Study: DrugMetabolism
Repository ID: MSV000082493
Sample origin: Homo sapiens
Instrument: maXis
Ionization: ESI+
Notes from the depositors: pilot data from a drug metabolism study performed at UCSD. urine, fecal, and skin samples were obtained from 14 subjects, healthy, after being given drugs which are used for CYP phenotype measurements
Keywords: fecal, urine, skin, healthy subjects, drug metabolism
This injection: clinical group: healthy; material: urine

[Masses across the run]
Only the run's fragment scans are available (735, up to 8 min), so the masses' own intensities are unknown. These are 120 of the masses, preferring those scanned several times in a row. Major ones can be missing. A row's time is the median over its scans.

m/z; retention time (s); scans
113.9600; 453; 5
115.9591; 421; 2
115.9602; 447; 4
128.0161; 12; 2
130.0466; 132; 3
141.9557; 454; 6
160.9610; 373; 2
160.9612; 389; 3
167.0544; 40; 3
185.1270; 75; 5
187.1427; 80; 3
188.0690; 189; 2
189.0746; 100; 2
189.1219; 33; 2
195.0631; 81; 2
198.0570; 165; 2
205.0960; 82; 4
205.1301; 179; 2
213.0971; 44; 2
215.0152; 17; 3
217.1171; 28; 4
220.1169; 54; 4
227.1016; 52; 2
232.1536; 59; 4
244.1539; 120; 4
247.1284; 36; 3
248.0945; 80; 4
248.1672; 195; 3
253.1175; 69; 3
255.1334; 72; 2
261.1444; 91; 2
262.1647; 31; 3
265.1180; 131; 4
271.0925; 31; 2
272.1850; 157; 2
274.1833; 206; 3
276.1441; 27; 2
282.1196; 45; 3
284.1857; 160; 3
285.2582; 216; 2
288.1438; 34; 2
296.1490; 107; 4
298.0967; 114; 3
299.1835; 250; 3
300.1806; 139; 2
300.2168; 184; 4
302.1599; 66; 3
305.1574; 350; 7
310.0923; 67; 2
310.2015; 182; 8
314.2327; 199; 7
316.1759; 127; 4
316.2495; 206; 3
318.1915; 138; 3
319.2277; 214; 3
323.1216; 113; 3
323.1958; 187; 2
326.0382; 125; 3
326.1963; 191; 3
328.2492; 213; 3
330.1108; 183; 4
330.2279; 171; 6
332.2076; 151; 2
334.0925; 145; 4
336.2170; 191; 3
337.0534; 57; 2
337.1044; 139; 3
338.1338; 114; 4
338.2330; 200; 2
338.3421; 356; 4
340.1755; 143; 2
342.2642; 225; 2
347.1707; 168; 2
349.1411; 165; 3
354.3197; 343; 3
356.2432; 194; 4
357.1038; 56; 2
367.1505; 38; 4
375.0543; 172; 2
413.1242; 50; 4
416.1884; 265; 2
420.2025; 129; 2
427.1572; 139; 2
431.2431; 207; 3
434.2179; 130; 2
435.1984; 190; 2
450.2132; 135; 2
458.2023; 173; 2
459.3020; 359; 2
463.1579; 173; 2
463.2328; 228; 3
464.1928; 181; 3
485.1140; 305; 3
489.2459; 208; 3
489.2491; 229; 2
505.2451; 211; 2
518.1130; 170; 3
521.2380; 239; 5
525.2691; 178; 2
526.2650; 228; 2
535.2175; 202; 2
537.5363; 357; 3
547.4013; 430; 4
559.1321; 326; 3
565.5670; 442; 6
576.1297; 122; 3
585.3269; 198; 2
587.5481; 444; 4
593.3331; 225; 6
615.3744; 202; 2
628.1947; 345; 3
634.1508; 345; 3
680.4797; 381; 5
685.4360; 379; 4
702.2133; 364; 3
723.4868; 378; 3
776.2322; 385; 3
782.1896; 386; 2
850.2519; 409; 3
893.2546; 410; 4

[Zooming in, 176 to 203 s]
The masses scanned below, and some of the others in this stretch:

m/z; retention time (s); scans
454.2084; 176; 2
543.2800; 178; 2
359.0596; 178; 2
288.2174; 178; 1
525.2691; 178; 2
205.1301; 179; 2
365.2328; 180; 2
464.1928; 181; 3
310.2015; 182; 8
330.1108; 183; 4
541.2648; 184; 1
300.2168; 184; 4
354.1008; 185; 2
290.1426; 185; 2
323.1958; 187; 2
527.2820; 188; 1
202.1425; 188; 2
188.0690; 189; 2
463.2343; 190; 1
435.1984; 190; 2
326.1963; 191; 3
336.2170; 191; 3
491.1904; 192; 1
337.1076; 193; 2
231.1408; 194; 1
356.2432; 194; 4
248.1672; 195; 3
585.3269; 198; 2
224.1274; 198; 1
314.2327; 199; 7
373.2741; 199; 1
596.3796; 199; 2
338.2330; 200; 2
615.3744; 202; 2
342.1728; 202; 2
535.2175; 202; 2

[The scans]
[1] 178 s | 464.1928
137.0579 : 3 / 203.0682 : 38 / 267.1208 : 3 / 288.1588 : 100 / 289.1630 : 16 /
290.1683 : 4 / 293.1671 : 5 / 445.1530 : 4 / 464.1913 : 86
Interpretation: Likely formula C23H29NO9 ([M+H]+, ion C23H30NO9+).
Candidates for C23H29NO9 [M+H]+, with the chance of each: COc1cc(C=CC=CC(=O)N2CCCCC2)ccc1OC1OC(C(=O)O)C(O)C(O)C1O (in silico): 20% | something else: 80%
Peaks: 464.1913 precursor | 288.1588 C17H22NO3+ | 203.0682 C12H11O3+

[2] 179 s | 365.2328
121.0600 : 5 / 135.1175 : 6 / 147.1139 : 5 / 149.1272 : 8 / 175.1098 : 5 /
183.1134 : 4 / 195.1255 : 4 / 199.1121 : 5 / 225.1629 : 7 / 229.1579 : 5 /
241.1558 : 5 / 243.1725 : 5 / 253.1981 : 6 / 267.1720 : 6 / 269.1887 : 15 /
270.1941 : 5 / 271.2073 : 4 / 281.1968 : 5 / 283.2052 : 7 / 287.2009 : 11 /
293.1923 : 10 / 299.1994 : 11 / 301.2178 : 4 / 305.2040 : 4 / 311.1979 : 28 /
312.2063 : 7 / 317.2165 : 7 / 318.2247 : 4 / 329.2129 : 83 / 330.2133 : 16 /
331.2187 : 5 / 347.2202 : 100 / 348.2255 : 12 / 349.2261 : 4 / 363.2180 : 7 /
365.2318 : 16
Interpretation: Ion formula C21H33O5+; adduct and structure open.
Peaks: 365.2318 precursor | 347.2202 C21H31O4+ | 329.2129 C21H29O3+ | 311.1979 C21H27O2+ | 299.1994 C20H27O2+ | 287.2009 C19H27O2+ | 283.2052 C20H27O+ | 271.2073 C19H27O+ | 269.1887 C19H25O+ | 267.1720 C19H23O+ | 243.1725 C17H23O+ | 229.1579 C16H21O+ | 199.1121 C14H15O+ | 175.1098 C12H15O+ | 135.1175 C10H15+

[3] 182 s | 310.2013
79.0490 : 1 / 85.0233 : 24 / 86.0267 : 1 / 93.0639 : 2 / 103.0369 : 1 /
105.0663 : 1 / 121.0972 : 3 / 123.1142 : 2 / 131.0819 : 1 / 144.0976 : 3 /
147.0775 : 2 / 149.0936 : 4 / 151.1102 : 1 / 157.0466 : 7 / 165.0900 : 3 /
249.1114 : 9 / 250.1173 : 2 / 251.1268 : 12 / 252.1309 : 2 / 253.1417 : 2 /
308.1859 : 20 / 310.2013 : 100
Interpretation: Ion formula C17H28NO4+; adduct and structure open.

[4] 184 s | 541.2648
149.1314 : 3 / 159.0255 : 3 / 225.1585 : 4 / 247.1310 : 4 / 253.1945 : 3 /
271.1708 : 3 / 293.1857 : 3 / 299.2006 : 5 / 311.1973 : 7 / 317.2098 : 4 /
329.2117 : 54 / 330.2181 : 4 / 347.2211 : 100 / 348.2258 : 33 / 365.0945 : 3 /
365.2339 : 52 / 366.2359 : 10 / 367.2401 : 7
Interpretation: Tentatively CC12CCC(OC3OC(C(=O)O)C(O)C(O)C3O)CC1CCC1C2C(=O)CC2(C)C1CCC2(O)C(=O)CO or a related isomer (C27H40O11, [M+H]+).
Candidates for C27H40O11 [M+H]+, with the chance of each: CC12CCC(OC3OC(C(=O)O)C(O)C(O)C3O)CC1CCC1C2C(=O)CC2(C)C1CCC2(O)C(=O)CO: 39% | CC12CCC(O)CC1CCC1C2C(=O)CC2(C)C1CCC2(O)C(=O)COC1OC(C(=O)O)C(O)C(O)C1O: 25% | something else: 36%
Peaks: 365.2339 C21H33O5+ | 347.2211 C21H31O4+ | 329.2117 C21H29O3+ | 311.1973 C21H27O2+ | 299.2006 C20H27O2+ | 247.1310 C15H19O3+

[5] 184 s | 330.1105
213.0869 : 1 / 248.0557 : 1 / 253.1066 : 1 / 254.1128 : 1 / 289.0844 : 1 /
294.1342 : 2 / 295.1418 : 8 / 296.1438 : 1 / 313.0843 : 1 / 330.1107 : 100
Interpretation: Ion formula probably C16H17ClN5O+.
Peaks: 330.1107 precursor | 313.0843 C16H14ClN4O+ | 294.1342 C16H16N5O+ | 289.0844 C14H14ClN4O+ | 253.1066 C14H13N4O+ | 248.0557 C12H11ClN3O+

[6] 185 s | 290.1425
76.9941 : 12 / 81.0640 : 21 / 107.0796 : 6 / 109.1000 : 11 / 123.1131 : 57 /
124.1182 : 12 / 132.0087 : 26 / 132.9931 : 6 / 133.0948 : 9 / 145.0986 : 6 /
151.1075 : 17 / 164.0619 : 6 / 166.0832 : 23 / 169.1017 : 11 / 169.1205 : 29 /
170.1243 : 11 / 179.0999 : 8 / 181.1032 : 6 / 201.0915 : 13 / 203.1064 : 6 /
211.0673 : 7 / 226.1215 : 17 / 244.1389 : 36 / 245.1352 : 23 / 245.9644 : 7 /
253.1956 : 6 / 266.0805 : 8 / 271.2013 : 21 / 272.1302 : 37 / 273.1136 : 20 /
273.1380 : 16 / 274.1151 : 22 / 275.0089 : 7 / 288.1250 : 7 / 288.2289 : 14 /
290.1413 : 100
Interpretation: Neutral losses: NH3 to 273.1136, H2O to 272.1302. By mass alone: 107.0796 C3H11N2O2+.

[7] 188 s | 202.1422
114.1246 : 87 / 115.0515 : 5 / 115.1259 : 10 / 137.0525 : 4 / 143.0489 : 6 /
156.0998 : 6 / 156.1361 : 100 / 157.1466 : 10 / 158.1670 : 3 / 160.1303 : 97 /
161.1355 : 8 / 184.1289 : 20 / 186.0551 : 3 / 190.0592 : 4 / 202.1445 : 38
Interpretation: Ion formula C10H20NO3+; adduct and structure open. This scan alone may not settle the call.

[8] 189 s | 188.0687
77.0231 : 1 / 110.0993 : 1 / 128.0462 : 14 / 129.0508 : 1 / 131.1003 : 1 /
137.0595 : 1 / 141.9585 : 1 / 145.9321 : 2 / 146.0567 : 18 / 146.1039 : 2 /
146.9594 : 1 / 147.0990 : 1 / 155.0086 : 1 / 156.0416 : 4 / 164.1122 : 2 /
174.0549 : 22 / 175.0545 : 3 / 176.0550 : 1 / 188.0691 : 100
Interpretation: Neutral losses: CH4O to 156.0416, C2H2O to 146.0567, C2H4O2 to 128.0462.

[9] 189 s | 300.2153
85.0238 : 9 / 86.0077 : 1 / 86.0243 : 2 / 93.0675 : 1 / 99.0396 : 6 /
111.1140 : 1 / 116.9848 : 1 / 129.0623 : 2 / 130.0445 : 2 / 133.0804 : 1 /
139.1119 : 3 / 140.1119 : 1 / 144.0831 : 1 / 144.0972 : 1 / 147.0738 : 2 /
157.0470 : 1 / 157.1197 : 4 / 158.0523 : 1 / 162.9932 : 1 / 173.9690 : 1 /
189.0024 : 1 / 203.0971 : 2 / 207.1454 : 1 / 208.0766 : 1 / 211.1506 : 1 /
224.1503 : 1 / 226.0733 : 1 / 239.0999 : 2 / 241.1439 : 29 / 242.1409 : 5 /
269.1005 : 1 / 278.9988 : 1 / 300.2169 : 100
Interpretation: Ion formula C16H30NO4+; adduct and structure open. Class: Fatty Acyls.
Peaks: 300.2169 precursor | 241.1439 C13H21O4+ | 139.1119 C9H15O+

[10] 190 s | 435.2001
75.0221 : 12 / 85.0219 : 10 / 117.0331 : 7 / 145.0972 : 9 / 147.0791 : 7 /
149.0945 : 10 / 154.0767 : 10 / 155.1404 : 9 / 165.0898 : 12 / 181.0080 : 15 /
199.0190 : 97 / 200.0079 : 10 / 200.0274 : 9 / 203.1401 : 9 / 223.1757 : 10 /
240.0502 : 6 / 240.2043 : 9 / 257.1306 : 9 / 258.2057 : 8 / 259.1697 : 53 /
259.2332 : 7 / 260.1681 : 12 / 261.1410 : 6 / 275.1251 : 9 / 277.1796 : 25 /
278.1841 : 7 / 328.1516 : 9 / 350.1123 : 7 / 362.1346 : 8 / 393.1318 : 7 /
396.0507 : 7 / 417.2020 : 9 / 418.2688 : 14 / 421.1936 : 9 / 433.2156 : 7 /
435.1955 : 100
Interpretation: Ion formula probably C21H32NaO8+. This scan alone may not settle the call.
Peaks: 435.1955 precursor | 277.1796 C17H25O3+ | 259.1697 C17H23O2+ | 181.0080 C6H6NaO5+ | 165.0898 C10H13O2+ | 147.0791 C10H11O+ | 117.0331 C8H5O+

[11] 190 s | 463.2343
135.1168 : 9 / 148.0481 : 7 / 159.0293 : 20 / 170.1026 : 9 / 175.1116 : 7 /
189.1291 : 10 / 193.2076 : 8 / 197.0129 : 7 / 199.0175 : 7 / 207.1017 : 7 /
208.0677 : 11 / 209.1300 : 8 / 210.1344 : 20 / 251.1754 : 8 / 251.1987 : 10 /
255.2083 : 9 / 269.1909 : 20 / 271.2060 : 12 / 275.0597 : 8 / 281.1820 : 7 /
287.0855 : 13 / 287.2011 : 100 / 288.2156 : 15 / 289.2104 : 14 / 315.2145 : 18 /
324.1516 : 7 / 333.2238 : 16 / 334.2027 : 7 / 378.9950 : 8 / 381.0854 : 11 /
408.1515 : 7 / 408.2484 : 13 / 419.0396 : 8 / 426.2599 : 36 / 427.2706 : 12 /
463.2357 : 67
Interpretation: Ion formula probably C25H35O8+. This scan alone may not settle the call.
Candidates for C25H34O8 [M+H]+, with the chance of each: 6-dehydrotestosterone 17-glucosiduronic acid, CC12CCC(=O)C=C1C=CC1C2CCC2(C)C(OC3OC(C(=O)O)C(O)C(O)C3O)CCC12: 5% | CC12CCC3C(CC=C4C=C(OC5OC(C(=O)O)C(O)C(O)C5O)CCC43C)C1CCC2=O: 5% | something else: 90%
Peaks: 463.2357 precursor | 315.2145 C17H31O5+ | 287.2011 C19H27O2+ | 271.2060 C19H27O+ | 269.1909 C19H25O+ | 255.2083 C19H27+ | 251.1987 C16H27O2+ | 209.1300 C16H17+ | 207.1017 C12H15O3+ | 175.1116 C12H15O+ | 159.0293 C6H7O5+ | 135.1168 C10H15+

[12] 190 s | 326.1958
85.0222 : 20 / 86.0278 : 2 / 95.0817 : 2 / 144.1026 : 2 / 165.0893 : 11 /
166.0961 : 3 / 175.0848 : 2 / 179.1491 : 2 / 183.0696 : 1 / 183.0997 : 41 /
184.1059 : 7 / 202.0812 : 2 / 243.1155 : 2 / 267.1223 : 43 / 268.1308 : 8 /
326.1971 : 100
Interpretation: Neutral losses: C3H9N to 267.1223. By mass alone: 144.1026 C7H14NO2+.

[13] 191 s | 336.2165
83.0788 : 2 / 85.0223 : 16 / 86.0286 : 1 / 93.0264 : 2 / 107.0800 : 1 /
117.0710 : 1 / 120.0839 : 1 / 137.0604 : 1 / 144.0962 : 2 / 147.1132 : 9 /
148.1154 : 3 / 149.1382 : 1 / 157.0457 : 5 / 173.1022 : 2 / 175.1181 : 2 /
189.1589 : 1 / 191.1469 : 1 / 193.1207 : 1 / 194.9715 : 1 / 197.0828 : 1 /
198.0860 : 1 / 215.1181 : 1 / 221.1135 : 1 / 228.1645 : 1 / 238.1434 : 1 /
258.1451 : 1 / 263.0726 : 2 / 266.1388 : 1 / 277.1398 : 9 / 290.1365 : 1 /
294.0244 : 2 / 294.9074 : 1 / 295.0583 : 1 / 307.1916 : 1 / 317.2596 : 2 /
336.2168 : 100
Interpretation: Ion formula C19H30NO4+; adduct and structure open. This scan alone may not settle the call.

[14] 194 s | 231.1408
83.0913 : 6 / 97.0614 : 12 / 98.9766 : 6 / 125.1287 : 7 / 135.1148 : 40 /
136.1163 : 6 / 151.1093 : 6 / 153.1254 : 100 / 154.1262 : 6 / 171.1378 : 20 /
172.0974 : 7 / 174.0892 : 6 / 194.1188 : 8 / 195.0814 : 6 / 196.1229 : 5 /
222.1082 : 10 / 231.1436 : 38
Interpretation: Ion formula probably C12H23O2S+. This scan alone may not settle the call.
Peaks: 171.1378 C10H19O2+ | 153.1254 C10H17O+ | 135.1148 C10H15+

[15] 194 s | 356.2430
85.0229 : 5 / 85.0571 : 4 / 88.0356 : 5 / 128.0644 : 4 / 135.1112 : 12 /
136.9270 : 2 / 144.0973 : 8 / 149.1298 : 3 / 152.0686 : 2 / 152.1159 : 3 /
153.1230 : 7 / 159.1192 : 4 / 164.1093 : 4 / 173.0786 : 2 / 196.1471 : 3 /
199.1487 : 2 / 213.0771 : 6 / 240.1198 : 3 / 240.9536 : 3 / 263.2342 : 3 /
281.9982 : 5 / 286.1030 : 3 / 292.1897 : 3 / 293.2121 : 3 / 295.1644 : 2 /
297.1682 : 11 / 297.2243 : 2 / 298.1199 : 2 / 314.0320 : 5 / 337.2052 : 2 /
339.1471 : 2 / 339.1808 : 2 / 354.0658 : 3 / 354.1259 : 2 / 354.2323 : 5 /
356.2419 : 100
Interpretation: Ion formula probably C19H34NO5+. This scan alone may not settle the call.

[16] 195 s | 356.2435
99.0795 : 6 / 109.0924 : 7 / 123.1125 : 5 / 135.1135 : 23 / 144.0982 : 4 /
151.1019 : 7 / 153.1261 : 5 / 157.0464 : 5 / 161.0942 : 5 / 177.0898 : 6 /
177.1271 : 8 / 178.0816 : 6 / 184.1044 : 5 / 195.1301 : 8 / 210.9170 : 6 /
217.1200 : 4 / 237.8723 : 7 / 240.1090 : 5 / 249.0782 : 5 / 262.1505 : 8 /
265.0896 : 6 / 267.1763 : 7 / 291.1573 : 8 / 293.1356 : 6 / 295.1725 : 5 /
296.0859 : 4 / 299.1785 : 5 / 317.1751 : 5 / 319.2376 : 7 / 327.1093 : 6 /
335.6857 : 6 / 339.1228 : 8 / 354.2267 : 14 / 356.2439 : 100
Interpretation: Ion formula probably C19H34NO5+. This scan alone may not settle the call.

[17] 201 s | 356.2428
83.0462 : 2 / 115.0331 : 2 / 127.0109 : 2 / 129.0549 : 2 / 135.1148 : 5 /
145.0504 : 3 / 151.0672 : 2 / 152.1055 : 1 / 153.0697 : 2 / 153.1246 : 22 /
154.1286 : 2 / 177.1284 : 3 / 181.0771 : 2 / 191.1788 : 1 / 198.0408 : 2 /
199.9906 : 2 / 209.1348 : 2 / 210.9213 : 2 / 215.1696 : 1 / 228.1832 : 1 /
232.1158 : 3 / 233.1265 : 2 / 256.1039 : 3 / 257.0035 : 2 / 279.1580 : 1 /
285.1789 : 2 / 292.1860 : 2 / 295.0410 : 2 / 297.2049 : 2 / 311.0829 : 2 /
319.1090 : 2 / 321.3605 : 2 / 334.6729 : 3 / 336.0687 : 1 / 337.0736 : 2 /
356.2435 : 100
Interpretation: Ion formula probably C19H34NO5+. This scan alone may not settle the call.

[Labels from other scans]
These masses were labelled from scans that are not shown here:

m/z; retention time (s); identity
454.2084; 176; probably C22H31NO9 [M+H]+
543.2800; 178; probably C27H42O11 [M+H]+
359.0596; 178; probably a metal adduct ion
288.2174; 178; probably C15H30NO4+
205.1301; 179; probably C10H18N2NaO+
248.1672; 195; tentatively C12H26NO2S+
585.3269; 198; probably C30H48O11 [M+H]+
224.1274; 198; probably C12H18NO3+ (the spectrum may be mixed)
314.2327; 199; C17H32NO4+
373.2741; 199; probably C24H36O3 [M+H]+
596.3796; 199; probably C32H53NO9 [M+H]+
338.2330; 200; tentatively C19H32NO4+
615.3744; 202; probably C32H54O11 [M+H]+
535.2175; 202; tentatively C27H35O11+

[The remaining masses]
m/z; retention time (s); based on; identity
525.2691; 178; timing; probably [M+H-H2O]+ of the molecule that gives 543.2800 (C27H42O11)
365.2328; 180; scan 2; C21H33O5+
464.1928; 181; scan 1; probably C23H29NO9 [M+H]+
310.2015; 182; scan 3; probably C17H28NO4+
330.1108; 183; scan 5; tentatively C16H17ClN5O+
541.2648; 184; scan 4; tentatively CC12CCC(OC3OC(C(=O)O)C(O)C(O)C3O)CC1CCC1C2C(=O)CC2(C)C1CCC2(O)C(=O)CO or an isomer, C27H40O11 [M+H]+
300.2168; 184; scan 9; C16H30NO4+
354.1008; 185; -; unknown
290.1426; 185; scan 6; unknown
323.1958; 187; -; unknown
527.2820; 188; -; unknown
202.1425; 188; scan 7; probably C10H20NO3+
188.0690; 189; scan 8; unknown
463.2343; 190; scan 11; tentatively C25H35O8+
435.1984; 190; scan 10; tentatively C21H32NaO8+
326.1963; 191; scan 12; unknown
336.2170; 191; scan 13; probably C19H30NO4+
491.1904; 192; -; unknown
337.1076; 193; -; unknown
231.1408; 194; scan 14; tentatively C12H23O2S+
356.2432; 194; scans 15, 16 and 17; tentatively C19H34NO5+
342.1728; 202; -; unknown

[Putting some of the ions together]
- At 178 s, 2 masses probably come from one molecule, C27H42O11: 543.2800 [M+H]+ and 525.2691 [M+H-H2O]+.